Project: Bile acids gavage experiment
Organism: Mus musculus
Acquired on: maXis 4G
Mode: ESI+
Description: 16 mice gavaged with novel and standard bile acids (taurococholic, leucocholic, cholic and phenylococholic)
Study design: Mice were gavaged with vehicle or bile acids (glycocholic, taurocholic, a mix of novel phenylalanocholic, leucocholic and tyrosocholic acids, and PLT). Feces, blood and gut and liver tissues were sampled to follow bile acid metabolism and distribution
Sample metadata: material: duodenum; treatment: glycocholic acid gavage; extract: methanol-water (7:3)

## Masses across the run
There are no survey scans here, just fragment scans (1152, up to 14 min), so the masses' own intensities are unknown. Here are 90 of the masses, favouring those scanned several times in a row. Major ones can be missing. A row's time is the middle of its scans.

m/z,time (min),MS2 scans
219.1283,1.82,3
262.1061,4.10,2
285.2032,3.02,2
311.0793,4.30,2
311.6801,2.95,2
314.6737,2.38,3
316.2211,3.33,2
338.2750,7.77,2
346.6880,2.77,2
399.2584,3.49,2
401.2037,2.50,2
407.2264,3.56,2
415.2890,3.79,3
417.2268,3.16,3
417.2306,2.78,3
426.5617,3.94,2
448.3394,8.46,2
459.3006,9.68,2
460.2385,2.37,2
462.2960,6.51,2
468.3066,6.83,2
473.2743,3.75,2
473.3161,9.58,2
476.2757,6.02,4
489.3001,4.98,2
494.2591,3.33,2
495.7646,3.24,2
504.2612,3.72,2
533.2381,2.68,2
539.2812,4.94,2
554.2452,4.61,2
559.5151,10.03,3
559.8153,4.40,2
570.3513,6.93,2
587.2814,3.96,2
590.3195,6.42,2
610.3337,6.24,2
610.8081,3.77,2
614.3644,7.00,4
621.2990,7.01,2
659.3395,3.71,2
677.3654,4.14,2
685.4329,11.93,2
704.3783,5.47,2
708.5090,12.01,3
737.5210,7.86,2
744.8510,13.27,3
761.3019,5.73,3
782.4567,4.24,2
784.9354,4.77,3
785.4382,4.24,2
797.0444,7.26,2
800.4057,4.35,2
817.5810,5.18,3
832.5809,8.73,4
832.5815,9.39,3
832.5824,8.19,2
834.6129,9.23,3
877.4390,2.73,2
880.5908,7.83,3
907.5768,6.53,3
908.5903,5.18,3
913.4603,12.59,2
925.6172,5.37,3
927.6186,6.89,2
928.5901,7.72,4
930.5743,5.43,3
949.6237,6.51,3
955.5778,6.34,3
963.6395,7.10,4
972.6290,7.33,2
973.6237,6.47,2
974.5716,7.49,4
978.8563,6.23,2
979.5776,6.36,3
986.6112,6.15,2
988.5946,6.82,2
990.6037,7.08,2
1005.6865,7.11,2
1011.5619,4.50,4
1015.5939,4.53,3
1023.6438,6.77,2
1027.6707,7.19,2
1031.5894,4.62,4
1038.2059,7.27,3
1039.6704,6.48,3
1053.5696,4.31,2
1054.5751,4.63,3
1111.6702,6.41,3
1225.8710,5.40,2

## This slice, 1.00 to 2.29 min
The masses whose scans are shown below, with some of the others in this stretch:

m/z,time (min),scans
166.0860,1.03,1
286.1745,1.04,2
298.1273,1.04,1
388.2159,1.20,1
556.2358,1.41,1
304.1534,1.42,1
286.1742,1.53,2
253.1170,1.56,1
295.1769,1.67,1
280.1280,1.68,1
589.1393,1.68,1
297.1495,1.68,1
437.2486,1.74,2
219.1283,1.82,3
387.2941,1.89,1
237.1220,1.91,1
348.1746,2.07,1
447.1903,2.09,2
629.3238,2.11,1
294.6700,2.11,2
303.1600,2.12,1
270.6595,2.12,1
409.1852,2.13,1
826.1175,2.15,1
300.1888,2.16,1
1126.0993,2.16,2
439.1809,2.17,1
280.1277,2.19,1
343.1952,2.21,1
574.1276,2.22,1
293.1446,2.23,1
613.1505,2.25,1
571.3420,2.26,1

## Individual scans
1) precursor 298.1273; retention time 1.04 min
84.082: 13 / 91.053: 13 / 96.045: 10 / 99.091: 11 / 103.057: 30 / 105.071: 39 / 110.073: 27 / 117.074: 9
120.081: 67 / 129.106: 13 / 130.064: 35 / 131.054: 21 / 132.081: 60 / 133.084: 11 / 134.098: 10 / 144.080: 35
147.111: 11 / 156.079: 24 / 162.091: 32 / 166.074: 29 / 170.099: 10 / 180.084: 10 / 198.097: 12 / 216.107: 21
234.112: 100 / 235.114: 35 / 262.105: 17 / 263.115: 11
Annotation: The ion is C14H20NO6+. This scan alone may not settle the call. (p = 0.91).
Fragment ions: 84.082: C5H10N+ | 91.053: C7H7+ | 96.045: C5H6NO+ | 105.071: C8H9+ | 120.081: C8H10N+ | 130.064: C9H8N+ | 132.081: C9H10N+ | 144.080: C10H10N+ | 162.091: C10H12NO+ | 198.097: C6H16NO6+ | 234.112: C13H16NO3+ loss of CH2O2 + H2O | 263.115: C14H17NO4+•

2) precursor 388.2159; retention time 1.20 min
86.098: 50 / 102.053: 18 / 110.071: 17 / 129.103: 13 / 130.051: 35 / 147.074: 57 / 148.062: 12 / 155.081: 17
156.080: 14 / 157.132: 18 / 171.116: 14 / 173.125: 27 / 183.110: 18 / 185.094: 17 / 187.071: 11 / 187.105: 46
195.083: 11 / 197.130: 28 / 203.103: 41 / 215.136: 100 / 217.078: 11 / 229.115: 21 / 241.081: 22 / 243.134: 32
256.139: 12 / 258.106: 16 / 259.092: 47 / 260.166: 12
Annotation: Low-mass fragments fit 171.116 C13H15+, 110.071 C5H8N3+. No formula scored well. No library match.

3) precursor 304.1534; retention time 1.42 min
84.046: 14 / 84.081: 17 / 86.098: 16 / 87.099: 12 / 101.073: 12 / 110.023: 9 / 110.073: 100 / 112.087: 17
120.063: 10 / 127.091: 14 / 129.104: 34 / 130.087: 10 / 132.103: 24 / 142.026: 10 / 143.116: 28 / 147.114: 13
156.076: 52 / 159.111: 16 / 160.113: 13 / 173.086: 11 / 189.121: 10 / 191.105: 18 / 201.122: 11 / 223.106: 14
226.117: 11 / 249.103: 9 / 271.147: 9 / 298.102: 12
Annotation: Low-mass fragments fit 156.076 C6H10N3O2+, 112.087 C5H10N3+, 110.023 C5H4NO2+, 84.081 C5H10N+. No formula scored well. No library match.

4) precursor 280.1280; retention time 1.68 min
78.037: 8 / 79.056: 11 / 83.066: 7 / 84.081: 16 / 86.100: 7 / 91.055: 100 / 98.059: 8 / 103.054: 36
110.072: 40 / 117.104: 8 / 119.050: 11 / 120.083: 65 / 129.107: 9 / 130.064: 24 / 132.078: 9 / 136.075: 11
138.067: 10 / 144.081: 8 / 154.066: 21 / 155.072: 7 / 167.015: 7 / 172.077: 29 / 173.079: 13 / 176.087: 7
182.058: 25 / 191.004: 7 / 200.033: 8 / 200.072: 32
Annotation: Tentatively asparaginyl-phenylalanine, NC(=O)CC(N)C(=O)NC(Cc1ccccc1)C(=O)O or a related isomer (C13H17N3O4, [M+H]+). (p = 0.52). Likely class: Carboxylic acids and derivatives. This scan alone may not settle the call.
Fragment ions: 84.081: C5H10N+ | 91.055: C7H7+ | 103.054: C8H7+ | 110.072: C5H8N3+ | 119.050: C8H7O+ | 130.064: C9H8N+ | 136.075: C8H10NO+ | 138.067: C6H8N3O+ | 144.081: C10H10N+ | 154.066: C11H8N+ | 182.058: C9H10O4+•

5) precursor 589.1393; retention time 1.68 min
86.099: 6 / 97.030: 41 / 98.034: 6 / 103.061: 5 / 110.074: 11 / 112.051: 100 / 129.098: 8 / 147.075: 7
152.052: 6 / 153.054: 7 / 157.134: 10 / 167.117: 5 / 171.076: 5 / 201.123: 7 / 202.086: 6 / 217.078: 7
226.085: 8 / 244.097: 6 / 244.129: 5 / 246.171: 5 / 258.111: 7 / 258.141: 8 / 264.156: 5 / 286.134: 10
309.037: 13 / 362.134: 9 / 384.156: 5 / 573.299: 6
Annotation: Ion formula probably C19H26N8O12P+. This scan alone may not settle the call. (p = 0.76).
Candidates for C19H25N8O12P [M+H]+, with the chance of each: 0.17 Nc1ccn(C2OC(COP(=O)(O)OC3C(CO)OC(n4cnc5c(=O)[nH]c(N)nc54)C3O)C(O)C2O)c(=O)n1 | 0.13 Nc1ccn(C2OC(COP(=O)(O)OC3C(O)C(CO)OC3n3cnc4c(=O)[nH]c(N)nc43)C(O)C2O)c(=O)n1 | 0.09 Nc1ccn(C2OC(CO)C(OP(=O)(O)OCC3OC(n4cnc5c(=O)[nH]c(N)nc54)C(O)C3O)C2O)c(=O)n1 | 0.61 not listed
Fragment ions: 157.134: C8H17N2O+ | 202.086: C12H12NO2+ | 244.097: C14H14NO3+ | 244.129: C10H18N3O4+ | 246.171: C13H20N5+

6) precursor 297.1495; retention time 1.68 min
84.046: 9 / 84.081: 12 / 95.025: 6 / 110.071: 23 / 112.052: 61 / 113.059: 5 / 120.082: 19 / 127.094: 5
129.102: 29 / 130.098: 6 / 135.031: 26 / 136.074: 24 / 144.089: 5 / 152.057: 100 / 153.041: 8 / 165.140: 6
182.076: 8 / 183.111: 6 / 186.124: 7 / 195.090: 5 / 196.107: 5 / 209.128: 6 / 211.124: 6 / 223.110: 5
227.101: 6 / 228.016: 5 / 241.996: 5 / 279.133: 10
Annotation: Low-mass fragments fit 129.102 C6H13N2O+, 110.071 C5H8N3+, 84.081 C5H10N+. No formula scored well. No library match.

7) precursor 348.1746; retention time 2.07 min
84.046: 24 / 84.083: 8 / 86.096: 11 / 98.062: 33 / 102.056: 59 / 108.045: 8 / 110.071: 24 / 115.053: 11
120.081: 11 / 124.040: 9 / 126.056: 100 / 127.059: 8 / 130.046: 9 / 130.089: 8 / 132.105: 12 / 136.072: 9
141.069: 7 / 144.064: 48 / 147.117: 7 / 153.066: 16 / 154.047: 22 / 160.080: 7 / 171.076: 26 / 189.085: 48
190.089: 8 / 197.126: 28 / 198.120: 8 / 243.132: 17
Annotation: Low-mass fragments fit 171.076 C7H11N2O3+, 153.066 C7H9N2O2+, 147.117 C11H15+, 110.071 C5H8N3+, 108.045 C6H6NO+, 86.096 C5H12N+. No formula scored well. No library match.

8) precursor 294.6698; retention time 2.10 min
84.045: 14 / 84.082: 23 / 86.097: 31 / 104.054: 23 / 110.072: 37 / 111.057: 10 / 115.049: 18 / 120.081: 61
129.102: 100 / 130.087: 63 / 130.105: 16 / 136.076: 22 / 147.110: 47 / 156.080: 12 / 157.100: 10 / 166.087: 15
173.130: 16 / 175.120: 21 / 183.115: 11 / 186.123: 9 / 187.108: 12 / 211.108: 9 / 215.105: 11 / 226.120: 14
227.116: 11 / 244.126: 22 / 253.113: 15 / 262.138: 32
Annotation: Low-mass fragments fit 86.097 C5H12N+. No formula scored well. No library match.

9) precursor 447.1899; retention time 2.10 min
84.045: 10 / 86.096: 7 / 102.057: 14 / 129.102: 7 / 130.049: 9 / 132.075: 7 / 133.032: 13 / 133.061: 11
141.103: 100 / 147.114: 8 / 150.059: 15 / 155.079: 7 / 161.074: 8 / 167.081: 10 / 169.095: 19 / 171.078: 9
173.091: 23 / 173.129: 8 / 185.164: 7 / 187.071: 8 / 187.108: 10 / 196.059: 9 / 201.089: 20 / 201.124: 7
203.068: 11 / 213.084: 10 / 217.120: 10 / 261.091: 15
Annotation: Low-mass fragments fit 167.081 C8H11N2O2+, 130.049 C5H8NO3+, 129.102 C6H13N2O+, 86.096 C5H12N+. No formula scored well. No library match.

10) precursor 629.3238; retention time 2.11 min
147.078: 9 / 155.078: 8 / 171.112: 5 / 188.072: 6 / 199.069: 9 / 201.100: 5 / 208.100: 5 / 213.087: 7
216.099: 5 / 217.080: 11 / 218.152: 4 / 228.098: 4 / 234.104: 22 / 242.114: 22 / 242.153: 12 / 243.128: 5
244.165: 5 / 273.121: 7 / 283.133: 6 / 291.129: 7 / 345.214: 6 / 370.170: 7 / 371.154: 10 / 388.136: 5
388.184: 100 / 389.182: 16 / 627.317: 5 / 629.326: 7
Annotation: Likely formula C26H44N8O10 ([M+H]+, ion C26H45N8O10+). (p = 0.73).
Fragment ions: 171.112: C8H15N2O2+ | 213.087: C9H13N2O4+ | 217.080: C6H11N5O4+• | 234.104: C17H14O+• | 242.153: C16H20NO+ | 244.165: C11H22N3O3+ | 273.121: C11H13N8O+ | 283.133: C18H19O3+ | 291.129: C10H19N4O6+ | 389.182: C19H25N4O5+ | 629.326: precursor

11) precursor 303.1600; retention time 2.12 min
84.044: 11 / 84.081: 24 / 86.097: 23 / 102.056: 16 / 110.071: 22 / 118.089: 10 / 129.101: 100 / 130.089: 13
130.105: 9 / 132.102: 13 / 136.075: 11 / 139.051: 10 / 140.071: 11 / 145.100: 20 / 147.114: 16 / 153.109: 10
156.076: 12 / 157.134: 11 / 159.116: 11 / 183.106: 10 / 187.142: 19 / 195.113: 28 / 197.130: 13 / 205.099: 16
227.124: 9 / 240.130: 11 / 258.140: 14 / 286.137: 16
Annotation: Neutral losses: CH3NO to 258.140. Low-mass fragments fit 157.134 C8H17N2O+, 140.071 C7H10NO2+, 132.102 C6H14NO2+, 110.071 C5H8N3+, 84.081 C5H10N+, 84.044 C4H6NO+. No formula scored well. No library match.

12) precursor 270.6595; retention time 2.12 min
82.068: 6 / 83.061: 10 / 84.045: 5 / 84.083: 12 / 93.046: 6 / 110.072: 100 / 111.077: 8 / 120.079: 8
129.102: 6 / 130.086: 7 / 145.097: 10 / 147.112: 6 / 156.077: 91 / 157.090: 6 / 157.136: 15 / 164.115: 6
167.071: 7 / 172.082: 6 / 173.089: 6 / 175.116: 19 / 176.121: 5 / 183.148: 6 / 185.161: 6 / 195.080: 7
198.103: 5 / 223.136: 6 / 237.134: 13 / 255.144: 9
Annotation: No formula scored well. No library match.

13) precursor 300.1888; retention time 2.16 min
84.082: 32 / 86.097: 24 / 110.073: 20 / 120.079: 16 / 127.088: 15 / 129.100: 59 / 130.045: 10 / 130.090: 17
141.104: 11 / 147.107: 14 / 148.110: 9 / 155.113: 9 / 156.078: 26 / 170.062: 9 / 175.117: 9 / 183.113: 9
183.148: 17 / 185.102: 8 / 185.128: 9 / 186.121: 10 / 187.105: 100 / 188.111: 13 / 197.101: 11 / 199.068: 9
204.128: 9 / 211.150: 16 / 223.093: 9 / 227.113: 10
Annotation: Low-mass fragments fit 86.097 C5H12N+. No formula scored well. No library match.

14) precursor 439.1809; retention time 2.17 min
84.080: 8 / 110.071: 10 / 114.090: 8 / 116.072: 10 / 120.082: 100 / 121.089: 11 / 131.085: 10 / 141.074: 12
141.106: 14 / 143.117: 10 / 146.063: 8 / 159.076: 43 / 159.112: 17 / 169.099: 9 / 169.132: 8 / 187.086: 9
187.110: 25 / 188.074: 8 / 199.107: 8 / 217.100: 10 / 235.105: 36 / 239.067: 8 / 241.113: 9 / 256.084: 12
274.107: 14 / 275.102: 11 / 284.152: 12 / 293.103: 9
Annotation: Low-mass fragments fit 159.112 C7H15N2O2+, 159.076 C6H11N2O3+, 131.085 C10H11+, 110.071 C5H8N3+, 84.080 C5H10N+. No formula scored well. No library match.

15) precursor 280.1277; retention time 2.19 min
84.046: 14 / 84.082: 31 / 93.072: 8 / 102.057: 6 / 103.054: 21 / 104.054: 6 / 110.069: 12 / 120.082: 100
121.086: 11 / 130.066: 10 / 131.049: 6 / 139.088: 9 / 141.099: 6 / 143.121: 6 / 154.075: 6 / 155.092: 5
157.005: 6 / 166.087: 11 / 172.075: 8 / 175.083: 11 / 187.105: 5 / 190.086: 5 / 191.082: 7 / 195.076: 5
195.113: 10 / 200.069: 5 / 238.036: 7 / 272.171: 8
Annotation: The ion is C13H18N3O4+. This scan alone may not settle the call. Some main peaks are unassigned, so the spectrum may be mixed.

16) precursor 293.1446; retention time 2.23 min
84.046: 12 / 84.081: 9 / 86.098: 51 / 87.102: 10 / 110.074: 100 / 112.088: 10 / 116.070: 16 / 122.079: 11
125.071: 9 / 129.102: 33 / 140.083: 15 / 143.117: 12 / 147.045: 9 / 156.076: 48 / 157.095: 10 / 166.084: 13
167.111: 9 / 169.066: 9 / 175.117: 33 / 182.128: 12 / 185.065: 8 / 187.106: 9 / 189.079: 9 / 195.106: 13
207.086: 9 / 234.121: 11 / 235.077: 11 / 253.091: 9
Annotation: Low-mass fragments fit 156.076 C6H10N3O2+, 129.102 C6H13N2O+, 125.071 C6H9N2O+, 116.070 C5H10NO2+, 84.081 C5H10N+. No formula scored well. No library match.

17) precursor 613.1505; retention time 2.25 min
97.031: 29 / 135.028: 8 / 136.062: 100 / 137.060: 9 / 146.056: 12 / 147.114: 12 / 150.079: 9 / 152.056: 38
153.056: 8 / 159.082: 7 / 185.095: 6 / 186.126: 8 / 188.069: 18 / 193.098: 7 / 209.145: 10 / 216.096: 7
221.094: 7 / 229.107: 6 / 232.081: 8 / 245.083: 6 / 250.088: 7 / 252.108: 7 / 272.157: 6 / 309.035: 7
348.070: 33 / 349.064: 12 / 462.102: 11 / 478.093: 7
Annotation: Likely formula C20H25N10O11P ([M+H]+, ion C20H26N10O11P+). This scan alone may not settle the call. (p = 0.70).
Candidates for C20H25N10O11P [M+H]+, with the chance of each: 0.13 Nc1nc2c(ncn2C2OC(COP(=O)(O)OC3C(CO)OC(n4cnc5c(N)ncnc54)C3O)C(O)C2O)c(=O)[nH]1 | 0.10 Nc1nc2c(ncn2C2OC(CO)C(OP(=O)(O)OCC3OC(n4cnc5c(N)ncnc54)C(O)C3O)C2O)c(=O)[nH]1 | 0.09 Nc1nc2c(ncn2C2OC(CO)C(O)C2OP(=O)(O)OCC2OC(n3cnc4c(N)ncnc43)C(O)C2O)c(=O)[nH]1 | 0.68 not listed
Fragment ions: 135.028: C4H7O5+ | 137.060: C8H9O2+ | 146.056: C4H8N3O3+ | 147.114: C6H15N2O2+ | 152.056: C5H6N5O+

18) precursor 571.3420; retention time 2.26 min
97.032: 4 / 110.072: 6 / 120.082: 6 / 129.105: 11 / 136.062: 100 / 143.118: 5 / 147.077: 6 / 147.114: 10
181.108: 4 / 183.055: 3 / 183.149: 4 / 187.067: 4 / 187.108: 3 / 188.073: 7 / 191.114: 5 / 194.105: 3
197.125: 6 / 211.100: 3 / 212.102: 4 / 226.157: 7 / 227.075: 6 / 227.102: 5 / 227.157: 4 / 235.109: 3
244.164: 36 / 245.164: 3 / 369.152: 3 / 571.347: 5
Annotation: Low-mass fragments fit 147.077 C5H11N2O3+, 136.062 C5H6N5+. No formula scored well. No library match.

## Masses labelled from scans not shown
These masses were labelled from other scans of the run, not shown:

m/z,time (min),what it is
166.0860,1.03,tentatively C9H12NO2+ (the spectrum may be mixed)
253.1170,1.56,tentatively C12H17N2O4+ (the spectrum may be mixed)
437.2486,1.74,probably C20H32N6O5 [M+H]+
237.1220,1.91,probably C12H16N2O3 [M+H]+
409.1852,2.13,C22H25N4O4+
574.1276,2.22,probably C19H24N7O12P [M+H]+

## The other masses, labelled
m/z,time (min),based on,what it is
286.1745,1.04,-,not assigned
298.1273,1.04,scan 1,probably C14H20NO6+
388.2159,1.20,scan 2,not assigned
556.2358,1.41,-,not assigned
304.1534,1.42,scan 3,not assigned
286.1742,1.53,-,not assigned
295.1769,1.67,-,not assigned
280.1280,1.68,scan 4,"tentatively asparaginyl-phenylalanine or an isomer, C13H17N3O4 [M+H]+"
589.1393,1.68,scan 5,tentatively C19H26N8O12P+
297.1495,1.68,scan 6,not assigned
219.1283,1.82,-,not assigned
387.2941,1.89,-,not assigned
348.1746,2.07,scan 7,not assigned
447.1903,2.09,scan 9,not assigned
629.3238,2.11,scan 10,probably C26H44N8O10 [M+H]+
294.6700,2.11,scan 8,not assigned
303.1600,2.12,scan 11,not assigned
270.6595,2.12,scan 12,not assigned
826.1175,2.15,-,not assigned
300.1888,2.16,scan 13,not assigned
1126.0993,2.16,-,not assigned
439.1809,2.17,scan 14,not assigned
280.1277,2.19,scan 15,probably C13H18N3O4+ (the spectrum may be mixed)
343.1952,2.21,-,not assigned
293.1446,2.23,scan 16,not assigned
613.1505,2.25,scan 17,probably C20H25N10O11P [M+H]+
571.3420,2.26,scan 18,not assigned